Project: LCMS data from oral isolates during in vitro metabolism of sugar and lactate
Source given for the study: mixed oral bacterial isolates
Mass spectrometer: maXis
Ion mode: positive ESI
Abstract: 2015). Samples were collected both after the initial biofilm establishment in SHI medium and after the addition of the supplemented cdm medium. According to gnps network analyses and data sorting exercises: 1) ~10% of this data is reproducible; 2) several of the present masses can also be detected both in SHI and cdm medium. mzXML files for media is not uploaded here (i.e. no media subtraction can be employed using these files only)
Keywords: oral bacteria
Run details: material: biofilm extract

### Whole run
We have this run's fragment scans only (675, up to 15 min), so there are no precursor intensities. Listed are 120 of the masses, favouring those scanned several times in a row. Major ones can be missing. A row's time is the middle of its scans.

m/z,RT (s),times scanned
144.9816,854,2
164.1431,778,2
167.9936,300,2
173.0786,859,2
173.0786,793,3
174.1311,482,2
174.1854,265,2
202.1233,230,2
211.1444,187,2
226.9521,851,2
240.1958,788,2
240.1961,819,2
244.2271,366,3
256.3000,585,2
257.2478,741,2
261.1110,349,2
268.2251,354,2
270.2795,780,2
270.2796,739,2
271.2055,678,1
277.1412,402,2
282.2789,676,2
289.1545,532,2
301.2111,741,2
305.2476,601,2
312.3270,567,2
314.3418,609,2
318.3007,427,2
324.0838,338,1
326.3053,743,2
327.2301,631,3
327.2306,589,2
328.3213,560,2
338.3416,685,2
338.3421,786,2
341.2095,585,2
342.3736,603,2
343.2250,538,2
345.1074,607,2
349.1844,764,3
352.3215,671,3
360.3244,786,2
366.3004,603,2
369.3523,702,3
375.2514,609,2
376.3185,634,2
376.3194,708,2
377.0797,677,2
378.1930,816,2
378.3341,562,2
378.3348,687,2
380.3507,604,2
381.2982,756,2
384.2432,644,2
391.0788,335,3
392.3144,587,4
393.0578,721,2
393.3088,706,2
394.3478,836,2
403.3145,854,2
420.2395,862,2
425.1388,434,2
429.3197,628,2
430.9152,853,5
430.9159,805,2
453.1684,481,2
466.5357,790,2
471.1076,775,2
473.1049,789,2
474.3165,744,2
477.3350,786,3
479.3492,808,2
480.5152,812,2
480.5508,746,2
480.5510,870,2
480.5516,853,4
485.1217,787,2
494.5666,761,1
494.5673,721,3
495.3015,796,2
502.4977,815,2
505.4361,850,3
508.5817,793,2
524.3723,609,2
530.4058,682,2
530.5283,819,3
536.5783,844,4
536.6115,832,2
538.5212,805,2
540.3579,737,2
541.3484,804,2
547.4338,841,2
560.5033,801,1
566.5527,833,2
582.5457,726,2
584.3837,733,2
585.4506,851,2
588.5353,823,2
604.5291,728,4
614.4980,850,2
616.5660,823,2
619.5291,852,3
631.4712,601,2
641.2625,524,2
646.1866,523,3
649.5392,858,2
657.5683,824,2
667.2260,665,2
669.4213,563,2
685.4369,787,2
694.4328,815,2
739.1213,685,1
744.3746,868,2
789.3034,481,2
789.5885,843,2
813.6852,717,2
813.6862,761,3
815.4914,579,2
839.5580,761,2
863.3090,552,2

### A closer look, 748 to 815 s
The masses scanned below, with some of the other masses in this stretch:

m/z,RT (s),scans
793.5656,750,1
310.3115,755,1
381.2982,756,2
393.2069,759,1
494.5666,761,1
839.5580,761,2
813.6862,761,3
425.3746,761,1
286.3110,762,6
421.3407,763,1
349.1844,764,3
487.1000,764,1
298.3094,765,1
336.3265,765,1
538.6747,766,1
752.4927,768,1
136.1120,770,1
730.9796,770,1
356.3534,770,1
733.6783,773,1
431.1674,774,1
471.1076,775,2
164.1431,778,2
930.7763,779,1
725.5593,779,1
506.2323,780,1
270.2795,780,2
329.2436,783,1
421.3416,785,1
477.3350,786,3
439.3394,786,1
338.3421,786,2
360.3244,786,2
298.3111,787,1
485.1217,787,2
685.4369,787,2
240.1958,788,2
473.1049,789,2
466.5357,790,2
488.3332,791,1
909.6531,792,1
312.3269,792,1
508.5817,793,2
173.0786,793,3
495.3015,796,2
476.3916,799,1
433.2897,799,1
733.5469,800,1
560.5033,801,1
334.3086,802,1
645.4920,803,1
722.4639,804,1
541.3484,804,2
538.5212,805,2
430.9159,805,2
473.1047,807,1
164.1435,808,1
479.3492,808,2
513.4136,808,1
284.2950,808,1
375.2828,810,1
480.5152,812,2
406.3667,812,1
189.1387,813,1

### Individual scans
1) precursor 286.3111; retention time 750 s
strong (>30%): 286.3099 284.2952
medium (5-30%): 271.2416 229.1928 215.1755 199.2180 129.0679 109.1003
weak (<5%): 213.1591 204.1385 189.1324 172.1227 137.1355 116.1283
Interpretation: Tentative composition C18H40NO+.

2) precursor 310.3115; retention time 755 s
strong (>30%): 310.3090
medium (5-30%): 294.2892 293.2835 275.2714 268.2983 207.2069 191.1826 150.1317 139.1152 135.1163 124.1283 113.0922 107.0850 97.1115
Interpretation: Tentative composition C20H40NO+.

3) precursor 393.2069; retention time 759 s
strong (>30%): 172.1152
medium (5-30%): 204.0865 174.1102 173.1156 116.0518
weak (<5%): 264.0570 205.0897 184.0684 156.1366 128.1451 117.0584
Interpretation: Likely formula C18H36N2OS3 ([M+H]+, ion C18H37N2OS3+).
Annotated peaks:
116.0518 = C5H10NS+
156.1366 = C9H18NO+
172.1152 = C9H18NS+
204.0865 = C9H18NS2+ loss of C9H19NOS
Candidates for C18H36N2OS3 [M+H]+, with the chance of each:
CCCCN(CCCC)C(=O)SSC(=S)N(CCCC)CCCC (in silico), p=19%
none of these, p=81%

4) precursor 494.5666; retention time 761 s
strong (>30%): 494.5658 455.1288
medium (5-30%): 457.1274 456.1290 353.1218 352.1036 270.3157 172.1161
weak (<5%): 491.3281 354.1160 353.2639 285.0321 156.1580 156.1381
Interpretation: Tentative composition C34H72N+. A better scan would help confirm this.

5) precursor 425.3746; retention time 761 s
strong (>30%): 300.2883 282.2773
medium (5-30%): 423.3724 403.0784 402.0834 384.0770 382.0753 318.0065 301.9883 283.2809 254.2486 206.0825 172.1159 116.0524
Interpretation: Likely formula C25H48N2O3 ([M+H]+, ion C25H49N2O3+).
Annotated peaks:
254.2486 = C16H32NO+ loss of C9H17NO2
282.2773 = C18H36NO+ loss of C7H13NO2
300.2883 = C18H38NO2+ loss of C7H11NO
Candidates for C25H48N2O3 [M+H]+, with the chance of each:
O=C(O)CCCCCCCCCCCCCCCCCNC(=O)NC1CCCCC1 (in silico), p=14%
ethyl 16-(cyclohexylcarbamoylamino)hexadecanoate, CCOC(=O)CCCCCCCCCCCCCCCNC(=O)NC1CCCCC1, p=8%
none of these, p=78%

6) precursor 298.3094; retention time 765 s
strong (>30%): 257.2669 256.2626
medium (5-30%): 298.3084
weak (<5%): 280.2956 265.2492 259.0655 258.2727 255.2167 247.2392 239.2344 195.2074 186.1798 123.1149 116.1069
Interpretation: Likely formula C19H39NO ([M+H]+, ion C19H40NO+). Class: Fatty Acyls.
Annotated peaks:
256.2626 = C16H34NO+ loss of C3H6

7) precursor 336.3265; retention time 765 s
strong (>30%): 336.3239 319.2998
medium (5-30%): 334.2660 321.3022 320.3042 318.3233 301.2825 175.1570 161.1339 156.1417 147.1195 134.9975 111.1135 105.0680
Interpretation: Tentative composition C22H42NO+. A better scan would help confirm this.

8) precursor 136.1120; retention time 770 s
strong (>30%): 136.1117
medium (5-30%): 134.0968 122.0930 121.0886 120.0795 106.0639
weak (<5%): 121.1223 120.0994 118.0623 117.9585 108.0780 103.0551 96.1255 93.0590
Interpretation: The ion is C9H14N+. A better scan would help confirm this.
Annotated peaks:
106.0639 = C7H8N+ loss of C2H6
120.0795 = C8H10N+ loss of CH4
136.1117 = C9H14N+ (precursor)

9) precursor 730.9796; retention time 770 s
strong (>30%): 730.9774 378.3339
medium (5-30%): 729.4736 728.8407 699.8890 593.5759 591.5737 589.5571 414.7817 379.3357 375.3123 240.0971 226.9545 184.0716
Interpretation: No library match. No formula scored well.

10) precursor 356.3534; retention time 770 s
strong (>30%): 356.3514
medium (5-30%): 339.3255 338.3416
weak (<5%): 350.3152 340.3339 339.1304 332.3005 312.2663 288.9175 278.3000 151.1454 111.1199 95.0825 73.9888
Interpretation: Likely formula C22H45NO2 ([M+H]+, ion C22H46NO2+).

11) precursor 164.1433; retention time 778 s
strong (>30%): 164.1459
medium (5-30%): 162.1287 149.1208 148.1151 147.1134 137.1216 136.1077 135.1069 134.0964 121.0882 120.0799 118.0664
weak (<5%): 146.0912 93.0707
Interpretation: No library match. No formula scored well. Small ions: 93.0707 C7H9+.

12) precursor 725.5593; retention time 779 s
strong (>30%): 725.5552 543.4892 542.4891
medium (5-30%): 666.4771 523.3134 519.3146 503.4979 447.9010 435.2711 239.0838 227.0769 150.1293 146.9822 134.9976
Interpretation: A weak lead: SM 36:4;O2, C41H77N2O6P, [M+H]+. A better scan would help confirm this.
Annotated peaks:
146.9822 = C4H4O4P+
227.0769 = C6H16N2O5P+
666.4771 = C38H69NO6P+ loss of C3H9N
725.5552 = C41H78N2O6P+ (precursor)

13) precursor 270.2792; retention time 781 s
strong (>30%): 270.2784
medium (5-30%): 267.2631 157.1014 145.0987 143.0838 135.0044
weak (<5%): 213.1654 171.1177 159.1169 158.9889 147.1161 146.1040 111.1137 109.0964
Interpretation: Tentative composition C17H36NO+. A better scan would help confirm this.

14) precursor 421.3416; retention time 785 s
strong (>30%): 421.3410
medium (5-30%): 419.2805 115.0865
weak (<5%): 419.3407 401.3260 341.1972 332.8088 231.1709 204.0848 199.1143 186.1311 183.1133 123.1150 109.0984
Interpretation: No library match. No formula scored well. Small ions: 115.0865 C5H11N2O+.

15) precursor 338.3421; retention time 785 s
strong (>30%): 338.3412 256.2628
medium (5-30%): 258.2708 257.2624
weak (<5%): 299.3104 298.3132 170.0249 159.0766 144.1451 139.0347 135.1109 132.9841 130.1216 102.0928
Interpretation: Tentative composition C22H44NO+. A better scan would help confirm this.
Annotated peaks:
102.0928 = C5H12NO+
130.1216 = C7H16NO+
256.2628 = C16H34NO+ loss of C6H10
298.3132 = C19H40NO+ loss of C3H4
338.3412 = C22H44NO+ (precursor)

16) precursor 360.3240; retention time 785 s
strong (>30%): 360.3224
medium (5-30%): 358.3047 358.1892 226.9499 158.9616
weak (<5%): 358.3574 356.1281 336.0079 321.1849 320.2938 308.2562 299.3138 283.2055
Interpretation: Tentative composition C22H43NNaO+. Another ion of the same compound would help confirm this.

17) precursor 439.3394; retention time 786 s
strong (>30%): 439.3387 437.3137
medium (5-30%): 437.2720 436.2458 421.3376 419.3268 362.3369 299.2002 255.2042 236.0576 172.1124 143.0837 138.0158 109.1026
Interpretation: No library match. No formula scored well. Losses from the precursor: HF to 419.3268. Small ions: 109.1026 C8H13+.

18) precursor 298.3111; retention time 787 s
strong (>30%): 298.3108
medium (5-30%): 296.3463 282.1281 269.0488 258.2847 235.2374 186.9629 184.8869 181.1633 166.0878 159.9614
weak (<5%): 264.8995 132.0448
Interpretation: Tentative composition C19H40NO+. A better scan would help confirm this.

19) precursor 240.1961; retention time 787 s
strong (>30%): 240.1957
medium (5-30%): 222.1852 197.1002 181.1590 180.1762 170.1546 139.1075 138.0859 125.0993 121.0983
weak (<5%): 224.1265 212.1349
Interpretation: Tentative composition C14H26NO2+.

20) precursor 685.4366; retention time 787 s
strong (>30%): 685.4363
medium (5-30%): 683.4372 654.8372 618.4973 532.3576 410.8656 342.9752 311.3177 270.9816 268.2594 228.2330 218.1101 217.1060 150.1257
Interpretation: The ion is C42H63NaO4P+. Another ion of the same compound would help confirm this. Some main peaks are unassigned, so the spectrum may be mixed.

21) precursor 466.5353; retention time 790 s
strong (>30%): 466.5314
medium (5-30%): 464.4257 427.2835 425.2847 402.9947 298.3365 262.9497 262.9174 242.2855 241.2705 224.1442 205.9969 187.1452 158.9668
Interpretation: Tentative composition C32H68N+. A better scan would help confirm this.

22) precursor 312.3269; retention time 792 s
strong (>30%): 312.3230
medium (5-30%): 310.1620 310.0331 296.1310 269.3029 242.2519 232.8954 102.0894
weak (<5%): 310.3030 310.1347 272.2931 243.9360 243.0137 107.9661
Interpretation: Tentative composition C20H42NO+. A better scan would help confirm this.

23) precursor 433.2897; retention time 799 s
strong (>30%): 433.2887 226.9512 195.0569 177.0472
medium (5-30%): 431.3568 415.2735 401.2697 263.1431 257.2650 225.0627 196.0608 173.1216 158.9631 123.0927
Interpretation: The ion is C25H41N2O2S+. A better scan would help confirm this.

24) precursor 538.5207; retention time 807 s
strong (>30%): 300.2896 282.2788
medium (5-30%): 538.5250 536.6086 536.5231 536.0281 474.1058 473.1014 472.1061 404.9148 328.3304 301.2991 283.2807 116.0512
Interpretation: The ion is C34H68NO3+.
Annotated peaks:
282.2788 = C18H36NO+
300.2896 = C18H38NO2+

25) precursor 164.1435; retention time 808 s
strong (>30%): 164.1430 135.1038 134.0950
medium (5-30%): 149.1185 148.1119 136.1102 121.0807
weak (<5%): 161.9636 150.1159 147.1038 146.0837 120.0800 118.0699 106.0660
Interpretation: Likely formula C11H17N ([M+H]+, ion C11H18N+).
Annotated peaks:
106.0660 = C7H8N+ loss of C4H10
120.0800 = C8H10N+ loss of C3H8
134.0950 = C9H12N+ loss of C2H6
136.1102 = C9H14N+ loss of C2H4
148.1119 = C10H14N+ loss of CH4
164.1430 = C11H18N+ (precursor)

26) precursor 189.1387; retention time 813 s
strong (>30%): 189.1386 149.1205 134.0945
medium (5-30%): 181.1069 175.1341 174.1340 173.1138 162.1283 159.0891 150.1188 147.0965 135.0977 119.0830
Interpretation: The ion is C12H17N2+.
Annotated peaks:
134.0945 = C9H12N+ loss of C3H5N
162.1283 = C11H16N+ loss of HCN
189.1386 = C12H17N2+ (precursor)

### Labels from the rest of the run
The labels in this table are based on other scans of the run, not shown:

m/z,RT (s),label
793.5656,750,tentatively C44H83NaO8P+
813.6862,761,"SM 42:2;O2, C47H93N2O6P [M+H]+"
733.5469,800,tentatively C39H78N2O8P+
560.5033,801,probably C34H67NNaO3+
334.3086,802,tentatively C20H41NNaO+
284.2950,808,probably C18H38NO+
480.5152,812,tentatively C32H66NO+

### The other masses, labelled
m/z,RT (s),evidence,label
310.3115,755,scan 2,tentatively C20H40NO+
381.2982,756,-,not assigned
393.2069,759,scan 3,probably C18H36N2OS3 [M+H]+
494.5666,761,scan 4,tentatively C34H72N+
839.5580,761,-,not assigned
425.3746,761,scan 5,probably C25H48N2O3 [M+H]+
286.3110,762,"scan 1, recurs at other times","tentatively C18H40NO+ (perhaps background, or a peak's tail)"
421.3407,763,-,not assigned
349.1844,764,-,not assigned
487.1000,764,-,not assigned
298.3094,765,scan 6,probably C19H39NO [M+H]+
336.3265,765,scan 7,tentatively C22H42NO+
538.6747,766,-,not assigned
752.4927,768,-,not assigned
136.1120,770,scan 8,probably C9H14N+
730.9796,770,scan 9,not assigned
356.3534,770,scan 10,probably C22H45NO2 [M+H]+
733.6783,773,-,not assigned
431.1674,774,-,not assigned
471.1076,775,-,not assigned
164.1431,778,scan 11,not assigned
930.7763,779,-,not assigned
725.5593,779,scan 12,"tentatively SM 36:4;O2, C41H77N2O6P [M+H]+"
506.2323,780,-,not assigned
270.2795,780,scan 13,tentatively C17H36NO+
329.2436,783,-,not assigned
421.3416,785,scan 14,not assigned
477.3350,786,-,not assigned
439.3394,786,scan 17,not assigned
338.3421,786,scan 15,tentatively C22H44NO+
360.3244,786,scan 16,tentatively C22H43NNaO+
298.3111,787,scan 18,tentatively C19H40NO+
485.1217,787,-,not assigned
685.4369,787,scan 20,probably C42H63NaO4P+ (the spectrum may be mixed)
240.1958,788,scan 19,tentatively C14H26NO2+
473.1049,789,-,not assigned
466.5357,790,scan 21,tentatively C32H68N+
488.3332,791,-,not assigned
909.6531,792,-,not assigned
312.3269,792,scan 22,tentatively C20H42NO+
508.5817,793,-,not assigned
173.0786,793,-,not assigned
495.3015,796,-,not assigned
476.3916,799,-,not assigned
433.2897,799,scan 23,probably C25H41N2O2S+
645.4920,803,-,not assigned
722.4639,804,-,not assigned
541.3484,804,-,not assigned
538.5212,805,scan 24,C34H68NO3+
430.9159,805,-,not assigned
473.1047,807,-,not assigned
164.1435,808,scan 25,probably C11H17N [M+H]+
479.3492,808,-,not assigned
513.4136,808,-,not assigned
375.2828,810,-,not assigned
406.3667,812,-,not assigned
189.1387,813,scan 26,C12H17N2+